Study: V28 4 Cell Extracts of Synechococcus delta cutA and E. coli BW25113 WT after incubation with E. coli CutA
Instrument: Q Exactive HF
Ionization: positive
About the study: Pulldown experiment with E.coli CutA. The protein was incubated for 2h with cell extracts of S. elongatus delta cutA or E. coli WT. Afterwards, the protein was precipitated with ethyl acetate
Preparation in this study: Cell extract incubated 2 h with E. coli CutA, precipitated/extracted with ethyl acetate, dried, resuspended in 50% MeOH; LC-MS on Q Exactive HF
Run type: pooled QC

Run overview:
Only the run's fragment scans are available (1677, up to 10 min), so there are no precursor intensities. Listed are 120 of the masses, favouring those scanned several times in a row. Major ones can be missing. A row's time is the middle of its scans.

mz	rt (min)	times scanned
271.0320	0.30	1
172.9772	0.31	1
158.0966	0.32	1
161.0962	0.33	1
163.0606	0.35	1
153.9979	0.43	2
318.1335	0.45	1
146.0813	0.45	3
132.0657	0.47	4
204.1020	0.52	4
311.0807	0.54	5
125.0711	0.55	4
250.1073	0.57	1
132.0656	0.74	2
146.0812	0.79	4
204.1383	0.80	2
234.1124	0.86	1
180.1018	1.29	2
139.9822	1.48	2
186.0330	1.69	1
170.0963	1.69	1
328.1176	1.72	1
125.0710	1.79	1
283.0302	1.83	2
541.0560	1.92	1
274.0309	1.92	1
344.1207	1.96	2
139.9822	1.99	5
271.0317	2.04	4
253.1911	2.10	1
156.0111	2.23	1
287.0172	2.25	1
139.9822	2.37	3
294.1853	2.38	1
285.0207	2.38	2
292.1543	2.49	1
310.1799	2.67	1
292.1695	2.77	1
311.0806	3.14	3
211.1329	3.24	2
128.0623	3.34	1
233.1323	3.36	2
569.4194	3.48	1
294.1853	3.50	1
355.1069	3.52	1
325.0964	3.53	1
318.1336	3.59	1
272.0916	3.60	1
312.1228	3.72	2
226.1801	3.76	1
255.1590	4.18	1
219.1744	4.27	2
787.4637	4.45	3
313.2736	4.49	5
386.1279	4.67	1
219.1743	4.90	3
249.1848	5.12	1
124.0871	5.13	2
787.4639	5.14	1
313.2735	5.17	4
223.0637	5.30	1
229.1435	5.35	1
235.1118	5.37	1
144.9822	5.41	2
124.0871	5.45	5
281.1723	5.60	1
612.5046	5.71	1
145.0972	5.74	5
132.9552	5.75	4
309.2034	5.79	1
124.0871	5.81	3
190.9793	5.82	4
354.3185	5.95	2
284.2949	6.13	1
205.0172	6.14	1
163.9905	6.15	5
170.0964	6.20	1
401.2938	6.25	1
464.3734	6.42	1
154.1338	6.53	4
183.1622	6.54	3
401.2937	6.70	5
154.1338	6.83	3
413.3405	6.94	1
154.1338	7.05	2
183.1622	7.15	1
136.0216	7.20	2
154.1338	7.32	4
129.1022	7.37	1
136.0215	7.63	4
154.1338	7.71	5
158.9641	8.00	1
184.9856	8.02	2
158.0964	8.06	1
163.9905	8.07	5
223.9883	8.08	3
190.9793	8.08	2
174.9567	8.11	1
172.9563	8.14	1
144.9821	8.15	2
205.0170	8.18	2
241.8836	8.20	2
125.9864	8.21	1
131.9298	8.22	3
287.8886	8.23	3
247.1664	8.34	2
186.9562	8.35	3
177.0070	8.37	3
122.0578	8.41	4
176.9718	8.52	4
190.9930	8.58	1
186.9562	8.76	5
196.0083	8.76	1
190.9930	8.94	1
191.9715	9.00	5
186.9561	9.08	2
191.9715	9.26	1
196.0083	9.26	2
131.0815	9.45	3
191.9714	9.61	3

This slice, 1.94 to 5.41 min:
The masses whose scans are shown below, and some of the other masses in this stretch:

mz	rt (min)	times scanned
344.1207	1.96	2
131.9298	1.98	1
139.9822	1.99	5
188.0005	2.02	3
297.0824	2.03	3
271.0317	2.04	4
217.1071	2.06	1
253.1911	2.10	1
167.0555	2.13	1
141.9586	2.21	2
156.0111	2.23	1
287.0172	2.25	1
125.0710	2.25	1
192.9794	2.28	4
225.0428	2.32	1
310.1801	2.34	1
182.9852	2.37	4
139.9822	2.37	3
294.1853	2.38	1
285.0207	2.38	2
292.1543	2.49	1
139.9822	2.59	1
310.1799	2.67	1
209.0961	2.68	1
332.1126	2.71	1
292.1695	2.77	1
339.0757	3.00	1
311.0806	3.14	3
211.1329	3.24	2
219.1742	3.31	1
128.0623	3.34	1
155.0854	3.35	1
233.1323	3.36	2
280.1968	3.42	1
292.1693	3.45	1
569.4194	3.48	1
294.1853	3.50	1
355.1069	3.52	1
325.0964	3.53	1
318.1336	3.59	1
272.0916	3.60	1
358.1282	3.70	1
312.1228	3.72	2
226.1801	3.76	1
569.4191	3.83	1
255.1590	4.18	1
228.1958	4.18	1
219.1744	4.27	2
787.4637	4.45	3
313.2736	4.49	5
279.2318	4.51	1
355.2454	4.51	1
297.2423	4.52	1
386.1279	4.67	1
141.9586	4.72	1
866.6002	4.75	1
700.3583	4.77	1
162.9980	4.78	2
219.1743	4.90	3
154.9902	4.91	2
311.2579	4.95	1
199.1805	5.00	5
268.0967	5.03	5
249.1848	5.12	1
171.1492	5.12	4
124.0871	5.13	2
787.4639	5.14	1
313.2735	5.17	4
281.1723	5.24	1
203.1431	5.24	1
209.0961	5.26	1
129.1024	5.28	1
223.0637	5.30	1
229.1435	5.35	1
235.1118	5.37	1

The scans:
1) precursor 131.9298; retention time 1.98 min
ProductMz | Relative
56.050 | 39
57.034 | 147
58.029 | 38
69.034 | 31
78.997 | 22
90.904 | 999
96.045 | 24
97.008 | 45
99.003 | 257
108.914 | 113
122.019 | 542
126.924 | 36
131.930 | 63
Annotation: Reads as iron adduct ion (FeC2H3NCl+). Confidence 0.97.

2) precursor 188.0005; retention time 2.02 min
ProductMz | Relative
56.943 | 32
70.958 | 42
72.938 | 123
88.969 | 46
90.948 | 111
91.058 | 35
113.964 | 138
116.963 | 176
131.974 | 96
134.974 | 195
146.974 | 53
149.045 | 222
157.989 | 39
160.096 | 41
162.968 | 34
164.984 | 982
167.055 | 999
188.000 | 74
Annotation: Reads as inorganic or metal-containing ion. Confidence 0.80.

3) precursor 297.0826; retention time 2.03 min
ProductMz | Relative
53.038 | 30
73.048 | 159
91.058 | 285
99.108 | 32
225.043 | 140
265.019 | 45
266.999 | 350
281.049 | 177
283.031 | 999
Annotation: Reads as iron adduct ion (FeC10H25O4S+). Confidence 0.68.

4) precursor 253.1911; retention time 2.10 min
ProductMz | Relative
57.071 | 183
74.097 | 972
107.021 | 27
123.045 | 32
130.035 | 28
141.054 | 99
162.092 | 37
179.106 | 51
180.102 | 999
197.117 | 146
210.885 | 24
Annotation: Tentative composition C14H25N2O2+. Confidence 0.66.
Fragment ions: 180.102 C10H14NO2+ loss of C4H11N; 179.106 C11H15O2+ loss of C3H10N2; 74.097 C4H12N+ loss of C10H13NO2; 57.071 C4H9+ loss of C10H16N2O2

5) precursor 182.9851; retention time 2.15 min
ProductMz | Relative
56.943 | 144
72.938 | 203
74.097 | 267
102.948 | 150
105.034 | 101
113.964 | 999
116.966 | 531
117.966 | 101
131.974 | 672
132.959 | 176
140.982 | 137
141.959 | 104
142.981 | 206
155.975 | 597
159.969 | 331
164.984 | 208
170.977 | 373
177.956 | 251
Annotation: Reads as inorganic or metal-containing ion. Confidence 0.80.

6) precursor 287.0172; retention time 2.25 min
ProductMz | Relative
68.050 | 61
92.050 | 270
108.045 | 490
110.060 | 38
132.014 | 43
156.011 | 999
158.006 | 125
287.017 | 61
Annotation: No confident match or formula.

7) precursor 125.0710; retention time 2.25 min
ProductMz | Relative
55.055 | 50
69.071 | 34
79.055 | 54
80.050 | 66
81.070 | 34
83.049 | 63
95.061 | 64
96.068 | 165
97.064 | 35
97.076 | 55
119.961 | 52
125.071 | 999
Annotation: Ion C6H9N2O+, likely [M+H]+ of C6H8N2O; structure open. Confidence 0.71.
Fragment ions: 125.071 precursor; 97.076 C5H9N2+ loss of CO; 95.061 C5H7N2+ loss of CH2O; 83.049 C5H7O+ loss of CH2N2; 80.050 C5H6N+ loss of CH3NO; 69.071 C5H9+ loss of CN2O; 55.055 C4H7+ loss of C2H2N2O

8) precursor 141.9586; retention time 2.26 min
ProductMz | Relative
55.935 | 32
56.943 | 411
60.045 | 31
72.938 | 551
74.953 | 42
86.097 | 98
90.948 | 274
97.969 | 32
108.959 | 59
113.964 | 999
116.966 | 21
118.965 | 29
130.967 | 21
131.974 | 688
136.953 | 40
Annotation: Reads as inorganic or metal-containing ion. Confidence 0.80.

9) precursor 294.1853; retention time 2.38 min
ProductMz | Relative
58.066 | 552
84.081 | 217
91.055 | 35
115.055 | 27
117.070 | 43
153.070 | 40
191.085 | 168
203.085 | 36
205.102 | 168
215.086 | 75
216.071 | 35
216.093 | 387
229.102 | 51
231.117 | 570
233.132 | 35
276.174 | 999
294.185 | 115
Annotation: [M+H]+ of C20H23NO, probably E-10-Hydroxyamitriptyline, CN(C)CCC=C1c2ccccc2CC(O)c2ccccc21. Confidence 0.72. Likely class: Dibenzocycloheptenes.
Candidates for C20H23NO [M+H]+, with the chance of each: E-10-Hydroxyamitriptyline, CN(C)CCC=C1c2ccccc2CC(O)c2ccccc21: 72%; CN(C)CCCC1(O)c2ccccc2C=Cc2ccccc21: 5%; none of these: 23%
Fragment ions: 294.185 precursor; 276.174 C20H22N+ loss of H2O; 231.117 C18H15+; 216.093 C17H12+•; 205.102 C16H13+ loss of C4H11NO; 191.085 C15H11+ loss of C5H13NO; 117.070 C9H9+ loss of C11H15NO; 84.081 C5H10N+; 58.066 C3H8N+ dimethyliminium

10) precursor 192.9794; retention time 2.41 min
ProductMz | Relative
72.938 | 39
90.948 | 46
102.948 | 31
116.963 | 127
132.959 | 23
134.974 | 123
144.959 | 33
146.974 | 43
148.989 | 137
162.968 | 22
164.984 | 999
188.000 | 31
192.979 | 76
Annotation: Reads as inorganic or metal-containing ion. Confidence 0.80.

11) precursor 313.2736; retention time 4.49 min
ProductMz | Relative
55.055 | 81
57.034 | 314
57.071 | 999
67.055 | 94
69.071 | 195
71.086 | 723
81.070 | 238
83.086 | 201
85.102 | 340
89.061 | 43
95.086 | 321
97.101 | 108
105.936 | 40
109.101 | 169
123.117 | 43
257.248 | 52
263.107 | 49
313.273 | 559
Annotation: A weak lead: MG 16:0, C19H38O4, [M+H-H2O]+. Confidence 0.59.
Fragment ions: 313.273 precursor; 257.248 C16H33O2+ loss of C3H4O; 123.117 C9H15+ loss of C10H22O3; 109.101 C8H13+; 97.101 C7H13+; 95.086 C7H11+; 85.102 C6H13+; 83.086 C6H11+; 81.070 C6H9+; 71.086 C5H11+; 69.071 C5H9+; 67.055 C5H7+; 57.071 C4H9+; 57.034 C3H5O+; 55.055 C4H7+

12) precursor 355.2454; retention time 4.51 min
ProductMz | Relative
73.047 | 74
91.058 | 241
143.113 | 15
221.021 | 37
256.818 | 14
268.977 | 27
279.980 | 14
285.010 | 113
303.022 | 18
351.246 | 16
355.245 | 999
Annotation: Reads as siloxane background ion. Confidence 0.95.

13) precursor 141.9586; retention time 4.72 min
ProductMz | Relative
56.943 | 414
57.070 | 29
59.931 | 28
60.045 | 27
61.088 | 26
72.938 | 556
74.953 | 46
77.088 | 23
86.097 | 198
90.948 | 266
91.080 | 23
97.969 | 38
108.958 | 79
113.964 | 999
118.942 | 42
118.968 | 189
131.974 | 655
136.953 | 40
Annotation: Reads as inorganic or metal-containing ion. Confidence 0.80.

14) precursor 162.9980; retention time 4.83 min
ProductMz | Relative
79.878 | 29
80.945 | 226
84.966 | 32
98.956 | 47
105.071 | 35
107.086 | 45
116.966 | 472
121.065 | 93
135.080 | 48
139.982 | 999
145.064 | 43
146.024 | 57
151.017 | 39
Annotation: Reads as inorganic or metal-containing ion. Confidence 0.80.

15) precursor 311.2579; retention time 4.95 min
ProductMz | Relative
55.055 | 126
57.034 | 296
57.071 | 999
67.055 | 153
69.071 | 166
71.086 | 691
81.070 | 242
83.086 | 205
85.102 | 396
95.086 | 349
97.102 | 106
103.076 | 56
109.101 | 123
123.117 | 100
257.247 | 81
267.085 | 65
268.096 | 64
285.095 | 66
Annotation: Ion C19H35O3+, likely [M+H-H2O]+ of C19H36O4; structure open. Confidence 0.81. Likely class: Glycerolipids. A better scan would help confirm this.
Fragment ions: 257.247 C16H33O2+ loss of C3H2O; 123.117 C9H15+ loss of C10H20O3; 109.101 C8H13+; 103.076 C5H11O2+; 97.102 C7H13+; 95.086 C7H11+; 85.102 C6H13+; 83.086 C6H11+; 81.070 C6H9+; 71.086 C5H11+; 69.071 C5H9+; 67.055 C5H7+; 57.071 C4H9+; 57.034 C3H5O+; 55.055 C4H7+

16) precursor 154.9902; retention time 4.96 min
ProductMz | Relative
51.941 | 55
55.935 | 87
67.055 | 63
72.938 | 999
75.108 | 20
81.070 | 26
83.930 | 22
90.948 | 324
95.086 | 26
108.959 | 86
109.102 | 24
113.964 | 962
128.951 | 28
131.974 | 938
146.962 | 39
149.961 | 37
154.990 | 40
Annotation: Reads as inorganic or metal-containing ion. Confidence 0.80.

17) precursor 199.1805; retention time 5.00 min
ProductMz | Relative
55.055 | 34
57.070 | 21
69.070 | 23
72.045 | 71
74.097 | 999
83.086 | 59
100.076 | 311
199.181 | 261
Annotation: Ion C11H23N2O+, likely [M+H]+ of C11H22N2O; structure open. Confidence 0.96. Likely class: Organic carbonic acids and derivatives.
Candidates for C11H22N2O [M+H]+, with the chance of each: 3-cyclohexyl-1,1-diethylurea, CCN(CC)C(=O)NC1CCCCC1: 20%; none of these: 80%
Fragment ions: 199.181 precursor; 100.076 C5H10NO+ loss of C6H13N; 83.086 C6H11+ loss of C5H12N2O; 74.097 C4H12N+ loss of C7H11NO; 72.045 C3H6NO+ loss of C8H17N

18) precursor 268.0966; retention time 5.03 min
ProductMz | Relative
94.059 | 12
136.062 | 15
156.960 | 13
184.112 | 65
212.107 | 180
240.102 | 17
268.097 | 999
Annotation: Ion formula C16H14NO3+; adduct and structure open. Confidence 1.00. Likely class: Coumarins and derivatives.
Fragment ions: 268.097 precursor; 240.102 C15H14NO2+ loss of CO; 212.107 C14H14NO+ loss of C2O2; 184.112 C13H14N+ loss of C3O3

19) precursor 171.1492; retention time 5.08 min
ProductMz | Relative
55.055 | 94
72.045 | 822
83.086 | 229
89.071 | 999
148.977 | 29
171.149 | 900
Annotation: Ion C9H19N2O+, likely [M+H]+ of C9H18N2O; structure open. Confidence 0.91.
Candidates for C9H18N2O [M+H]+, with the chance of each: 3-Cyclohexyl-1,1-dimethylurea, CN(C)C(=O)NC1CCCCC1: 28%; none of these: 72%
Fragment ions: 171.149 precursor; 89.071 C3H9N2O+ loss of C6H10; 83.086 C6H11+ loss of C3H8N2O; 72.045 C3H6NO+ loss of C6H13N; 55.055 C4H7+ loss of C5H12N2O

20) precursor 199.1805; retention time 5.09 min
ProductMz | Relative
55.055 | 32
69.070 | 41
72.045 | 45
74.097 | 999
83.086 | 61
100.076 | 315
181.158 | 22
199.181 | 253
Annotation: Ion C11H23N2O+, likely [M+H]+ of C11H22N2O; structure open. Confidence 0.96. Likely class: Organic carbonic acids and derivatives.
Candidates for C11H22N2O [M+H]+, with the chance of each: 3-cyclohexyl-1,1-diethylurea, CCN(CC)C(=O)NC1CCCCC1: 20%; none of these: 80%
Fragment ions: 199.181 precursor; 100.076 C5H10NO+ loss of C6H13N; 83.086 C6H11+ loss of C5H12N2O; 74.097 C4H12N+ loss of C7H11NO; 72.045 C3H6NO+ loss of C8H17N; 69.070 C5H9+ loss of C6H14N2O

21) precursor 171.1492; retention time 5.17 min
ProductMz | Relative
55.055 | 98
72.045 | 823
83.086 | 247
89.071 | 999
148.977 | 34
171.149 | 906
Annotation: Ion C9H19N2O+, likely [M+H]+ of C9H18N2O; structure open. Confidence 0.90.
Candidates for C9H18N2O [M+H]+, with the chance of each: 3-Cyclohexyl-1,1-dimethylurea, CN(C)C(=O)NC1CCCCC1: 28%; none of these: 72%
Fragment ions: 171.149 precursor; 89.071 C3H9N2O+ loss of C6H10; 83.086 C6H11+ loss of C3H8N2O; 72.045 C3H6NO+ loss of C6H13N; 55.055 C4H7+ loss of C5H12N2O

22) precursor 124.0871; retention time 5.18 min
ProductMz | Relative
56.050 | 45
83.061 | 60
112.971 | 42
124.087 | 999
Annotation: Ion formula C6H10N3+; adduct and structure open. Confidence 1.00.
Fragment ions: 124.087 precursor; 83.061 C4H7N2+ loss of C2H3N; 56.050 C3H6N+ loss of C3H4N2

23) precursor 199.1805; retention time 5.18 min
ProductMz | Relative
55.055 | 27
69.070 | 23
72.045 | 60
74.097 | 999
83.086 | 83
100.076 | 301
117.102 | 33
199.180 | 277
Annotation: Ion C11H23N2O+, likely [M+H]+ of C11H22N2O; structure open. Confidence 0.96. Likely class: Organic carbonic acids and derivatives.
Candidates for C11H22N2O [M+H]+, with the chance of each: 3-cyclohexyl-1,1-diethylurea, CCN(CC)C(=O)NC1CCCCC1: 20%; none of these: 80%
Fragment ions: 199.180 precursor; 100.076 C5H10NO+ loss of C6H13N; 83.086 C6H11+ loss of C5H12N2O; 74.097 C4H12N+ loss of C7H11NO; 72.045 C3H6NO+ loss of C8H17N

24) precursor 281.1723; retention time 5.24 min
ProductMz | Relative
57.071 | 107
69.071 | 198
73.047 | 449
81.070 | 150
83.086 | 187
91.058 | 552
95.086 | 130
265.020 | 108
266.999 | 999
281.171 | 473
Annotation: Reads as siloxane background ion. Confidence 0.95.

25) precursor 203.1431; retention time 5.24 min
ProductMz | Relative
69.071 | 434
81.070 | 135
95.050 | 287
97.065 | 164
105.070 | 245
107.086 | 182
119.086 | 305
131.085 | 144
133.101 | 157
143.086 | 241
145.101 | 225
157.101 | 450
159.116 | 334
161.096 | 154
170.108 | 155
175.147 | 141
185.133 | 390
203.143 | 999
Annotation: Ion formula C14H19O+; adduct and structure open. Confidence 1.00.
Fragment ions: 203.143 precursor; 185.133 C14H17+ loss of H2O; 170.108 C13H14+•; 161.096 C11H13O+ loss of C3H6; 159.116 C12H15+ loss of C2H4O; 157.101 C12H13+ loss of C2H6O; 145.101 C11H13+ loss of C3H6O; 143.086 C11H11+ loss of C3H8O; 133.101 C10H13+ loss of C4H6O; 131.085 C10H11+ loss of C4H8O; 119.086 C9H11+ loss of C5H8O; 107.086 C8H11+ loss of C6H8O; 105.070 C8H9+ loss of C6H10O; 97.065 C6H9O+ loss of C8H10; 95.050 C6H7O+ loss of C8H12; 81.070 C6H9+ loss of C8H10O; 69.071 C5H9+ loss of C9H10O

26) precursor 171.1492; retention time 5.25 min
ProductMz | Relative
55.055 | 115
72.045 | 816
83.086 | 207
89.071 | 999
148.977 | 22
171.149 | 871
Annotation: Ion C9H19N2O+, likely [M+H]+ of C9H18N2O; structure open. Confidence 0.91.
Candidates for C9H18N2O [M+H]+, with the chance of each: 3-Cyclohexyl-1,1-dimethylurea, CN(C)C(=O)NC1CCCCC1: 28%; none of these: 72%
Fragment ions: 171.149 precursor; 89.071 C3H9N2O+ loss of C6H10; 83.086 C6H11+ loss of C3H8N2O; 72.045 C3H6NO+ loss of C6H13N; 55.055 C4H7+ loss of C5H12N2O

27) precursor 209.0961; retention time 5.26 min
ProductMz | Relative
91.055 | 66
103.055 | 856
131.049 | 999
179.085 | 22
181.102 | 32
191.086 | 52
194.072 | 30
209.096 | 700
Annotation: Ion C15H13O+, likely [M+H]+ of C15H12O; structure open. Confidence 0.97.
Candidates for C15H12O [M+H]+, with the chance of each: Chalcone, O=C(C=Cc1ccccc1)c1ccccc1: 9%; 3,3-diphenylprop-1-en-1-one, O=C=CC(c1ccccc1)c1ccccc1: 8%; none of these: 83%
Fragment ions: 209.096 precursor; 191.086 C15H11+ loss of H2O; 131.049 C9H7O+ loss of C6H6; 103.055 C8H7+ loss of C7H6O; 91.055 C7H7+ loss of C8H6O

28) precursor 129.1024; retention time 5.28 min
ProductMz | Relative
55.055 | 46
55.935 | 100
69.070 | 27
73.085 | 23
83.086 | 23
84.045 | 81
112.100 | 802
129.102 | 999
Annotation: Ion formula C6H13N2O+; adduct and structure open. Confidence 0.93.
Fragment ions: 129.102 precursor; 84.045 C4H6NO+ loss of C2H7N; 55.055 C4H7+ loss of C2H6N2O

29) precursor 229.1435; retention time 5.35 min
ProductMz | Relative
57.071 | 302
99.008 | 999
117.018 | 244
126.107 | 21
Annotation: Ion C12H21O4+, likely [M+H]+ of C12H20O4; structure open. Confidence 0.99. Likely class: Fatty Acyls.
Fragment ions: 117.018 C4H5O4+ loss of C8H16; 99.008 C4H3O3+ loss of C8H18O; 57.071 C4H9+ loss of C8H12O4

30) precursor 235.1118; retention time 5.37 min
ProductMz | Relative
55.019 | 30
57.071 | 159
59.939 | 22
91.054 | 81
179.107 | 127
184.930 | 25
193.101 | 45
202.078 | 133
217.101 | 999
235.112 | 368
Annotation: Ion C17H15O+, likely [M+H]+ of C17H14O; structure open. Confidence 0.92.
Candidates for C17H14O [M+H]+, with the chance of each: CC(=O)C1c2ccccc2C=Cc2ccccc21: 43%; CC12CC(=O)C(c3ccccc31)c1ccccc12: 8%; CC(=O)C12CC(c3ccccc31)c1ccccc12: 5%; CC(=O)c1ccccc1C1C=Cc2ccccc21 (in silico): 3%; none of these: 41%
Fragment ions: 235.112 precursor; 217.101 C17H13+ loss of H2O; 202.078 C16H10+•; 193.101 C15H13+ loss of C2H2O; 91.054 C7H7+ loss of C10H8O

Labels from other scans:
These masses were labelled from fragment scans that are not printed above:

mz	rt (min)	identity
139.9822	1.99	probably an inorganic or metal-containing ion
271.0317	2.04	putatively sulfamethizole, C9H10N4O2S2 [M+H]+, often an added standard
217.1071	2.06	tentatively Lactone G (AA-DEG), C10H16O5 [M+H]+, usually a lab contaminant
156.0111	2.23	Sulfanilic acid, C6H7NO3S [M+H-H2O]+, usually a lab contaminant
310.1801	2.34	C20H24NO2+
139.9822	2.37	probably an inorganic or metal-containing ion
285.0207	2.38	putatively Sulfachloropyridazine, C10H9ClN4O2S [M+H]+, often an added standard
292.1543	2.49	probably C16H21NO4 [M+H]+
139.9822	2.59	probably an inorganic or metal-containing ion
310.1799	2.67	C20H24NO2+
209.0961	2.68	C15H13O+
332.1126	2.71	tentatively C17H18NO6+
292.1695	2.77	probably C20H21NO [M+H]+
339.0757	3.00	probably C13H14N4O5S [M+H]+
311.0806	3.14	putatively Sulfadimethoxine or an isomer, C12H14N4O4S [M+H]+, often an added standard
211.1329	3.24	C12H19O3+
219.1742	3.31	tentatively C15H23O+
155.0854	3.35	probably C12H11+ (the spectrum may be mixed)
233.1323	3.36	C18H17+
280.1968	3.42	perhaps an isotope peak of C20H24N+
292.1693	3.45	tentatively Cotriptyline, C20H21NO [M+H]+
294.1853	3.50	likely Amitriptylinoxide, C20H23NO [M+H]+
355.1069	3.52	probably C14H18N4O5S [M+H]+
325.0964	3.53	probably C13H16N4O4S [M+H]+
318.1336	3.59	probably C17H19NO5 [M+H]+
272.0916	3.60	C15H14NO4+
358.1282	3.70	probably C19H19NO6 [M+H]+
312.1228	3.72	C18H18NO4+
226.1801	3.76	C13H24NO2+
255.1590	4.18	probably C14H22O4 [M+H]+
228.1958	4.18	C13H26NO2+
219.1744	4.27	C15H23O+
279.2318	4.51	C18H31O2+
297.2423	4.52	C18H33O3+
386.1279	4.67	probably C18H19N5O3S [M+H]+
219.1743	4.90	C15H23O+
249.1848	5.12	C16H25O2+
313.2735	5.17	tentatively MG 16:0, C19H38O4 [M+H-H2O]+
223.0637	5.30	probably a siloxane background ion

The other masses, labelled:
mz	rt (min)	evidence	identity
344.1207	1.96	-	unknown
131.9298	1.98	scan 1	probably an iron adduct ion
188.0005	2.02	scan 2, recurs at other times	probably an inorganic or metal-containing ion (perhaps background, or a peak's tail)
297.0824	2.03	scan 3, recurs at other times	probably an iron adduct ion (perhaps background, or a peak's tail)
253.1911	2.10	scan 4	tentatively C14H25N2O2+
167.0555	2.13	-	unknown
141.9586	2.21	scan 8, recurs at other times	probably an inorganic or metal-containing ion (perhaps background, or a peak's tail)
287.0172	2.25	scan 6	unknown
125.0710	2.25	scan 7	probably C6H8N2O [M+H]+
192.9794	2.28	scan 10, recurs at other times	probably an inorganic or metal-containing ion (perhaps background, or a peak's tail)
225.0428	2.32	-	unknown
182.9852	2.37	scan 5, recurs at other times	probably an inorganic or metal-containing ion (perhaps background, or a peak's tail)
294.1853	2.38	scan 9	likely E-10-Hydroxyamitriptyline, C20H23NO [M+H]+
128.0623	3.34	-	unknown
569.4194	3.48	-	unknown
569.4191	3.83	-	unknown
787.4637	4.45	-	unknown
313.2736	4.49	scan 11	tentatively MG 16:0, C19H38O4 [M+H-H2O]+
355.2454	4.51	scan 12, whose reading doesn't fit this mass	unknown
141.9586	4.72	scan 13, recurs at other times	probably an inorganic or metal-containing ion (perhaps background, or a peak's tail)
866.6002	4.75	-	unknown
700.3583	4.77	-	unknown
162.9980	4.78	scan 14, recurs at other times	probably an inorganic or metal-containing ion (perhaps background, or a peak's tail)
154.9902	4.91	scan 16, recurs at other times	probably an inorganic or metal-containing ion (perhaps background, or a peak's tail)
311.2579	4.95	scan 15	probably C19H36O4 [M+H-H2O]+
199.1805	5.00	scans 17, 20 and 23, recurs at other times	probably C11H22N2O [M+H]+ (perhaps background, or a peak's tail)
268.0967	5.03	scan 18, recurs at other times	C16H14NO3+ (perhaps background, or a peak's tail)
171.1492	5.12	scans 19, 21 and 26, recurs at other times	probably C9H18N2O [M+H]+ (perhaps background, or a peak's tail)
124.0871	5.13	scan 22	C6H10N3+
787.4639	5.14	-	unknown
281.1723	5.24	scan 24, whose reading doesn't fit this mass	unknown
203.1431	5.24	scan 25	C14H19O+
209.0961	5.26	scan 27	probably C15H12O [M+H]+
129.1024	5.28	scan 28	C6H13N2O+
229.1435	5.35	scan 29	probably C12H20O4 [M+H]+
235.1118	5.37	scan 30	probably C17H14O [M+H]+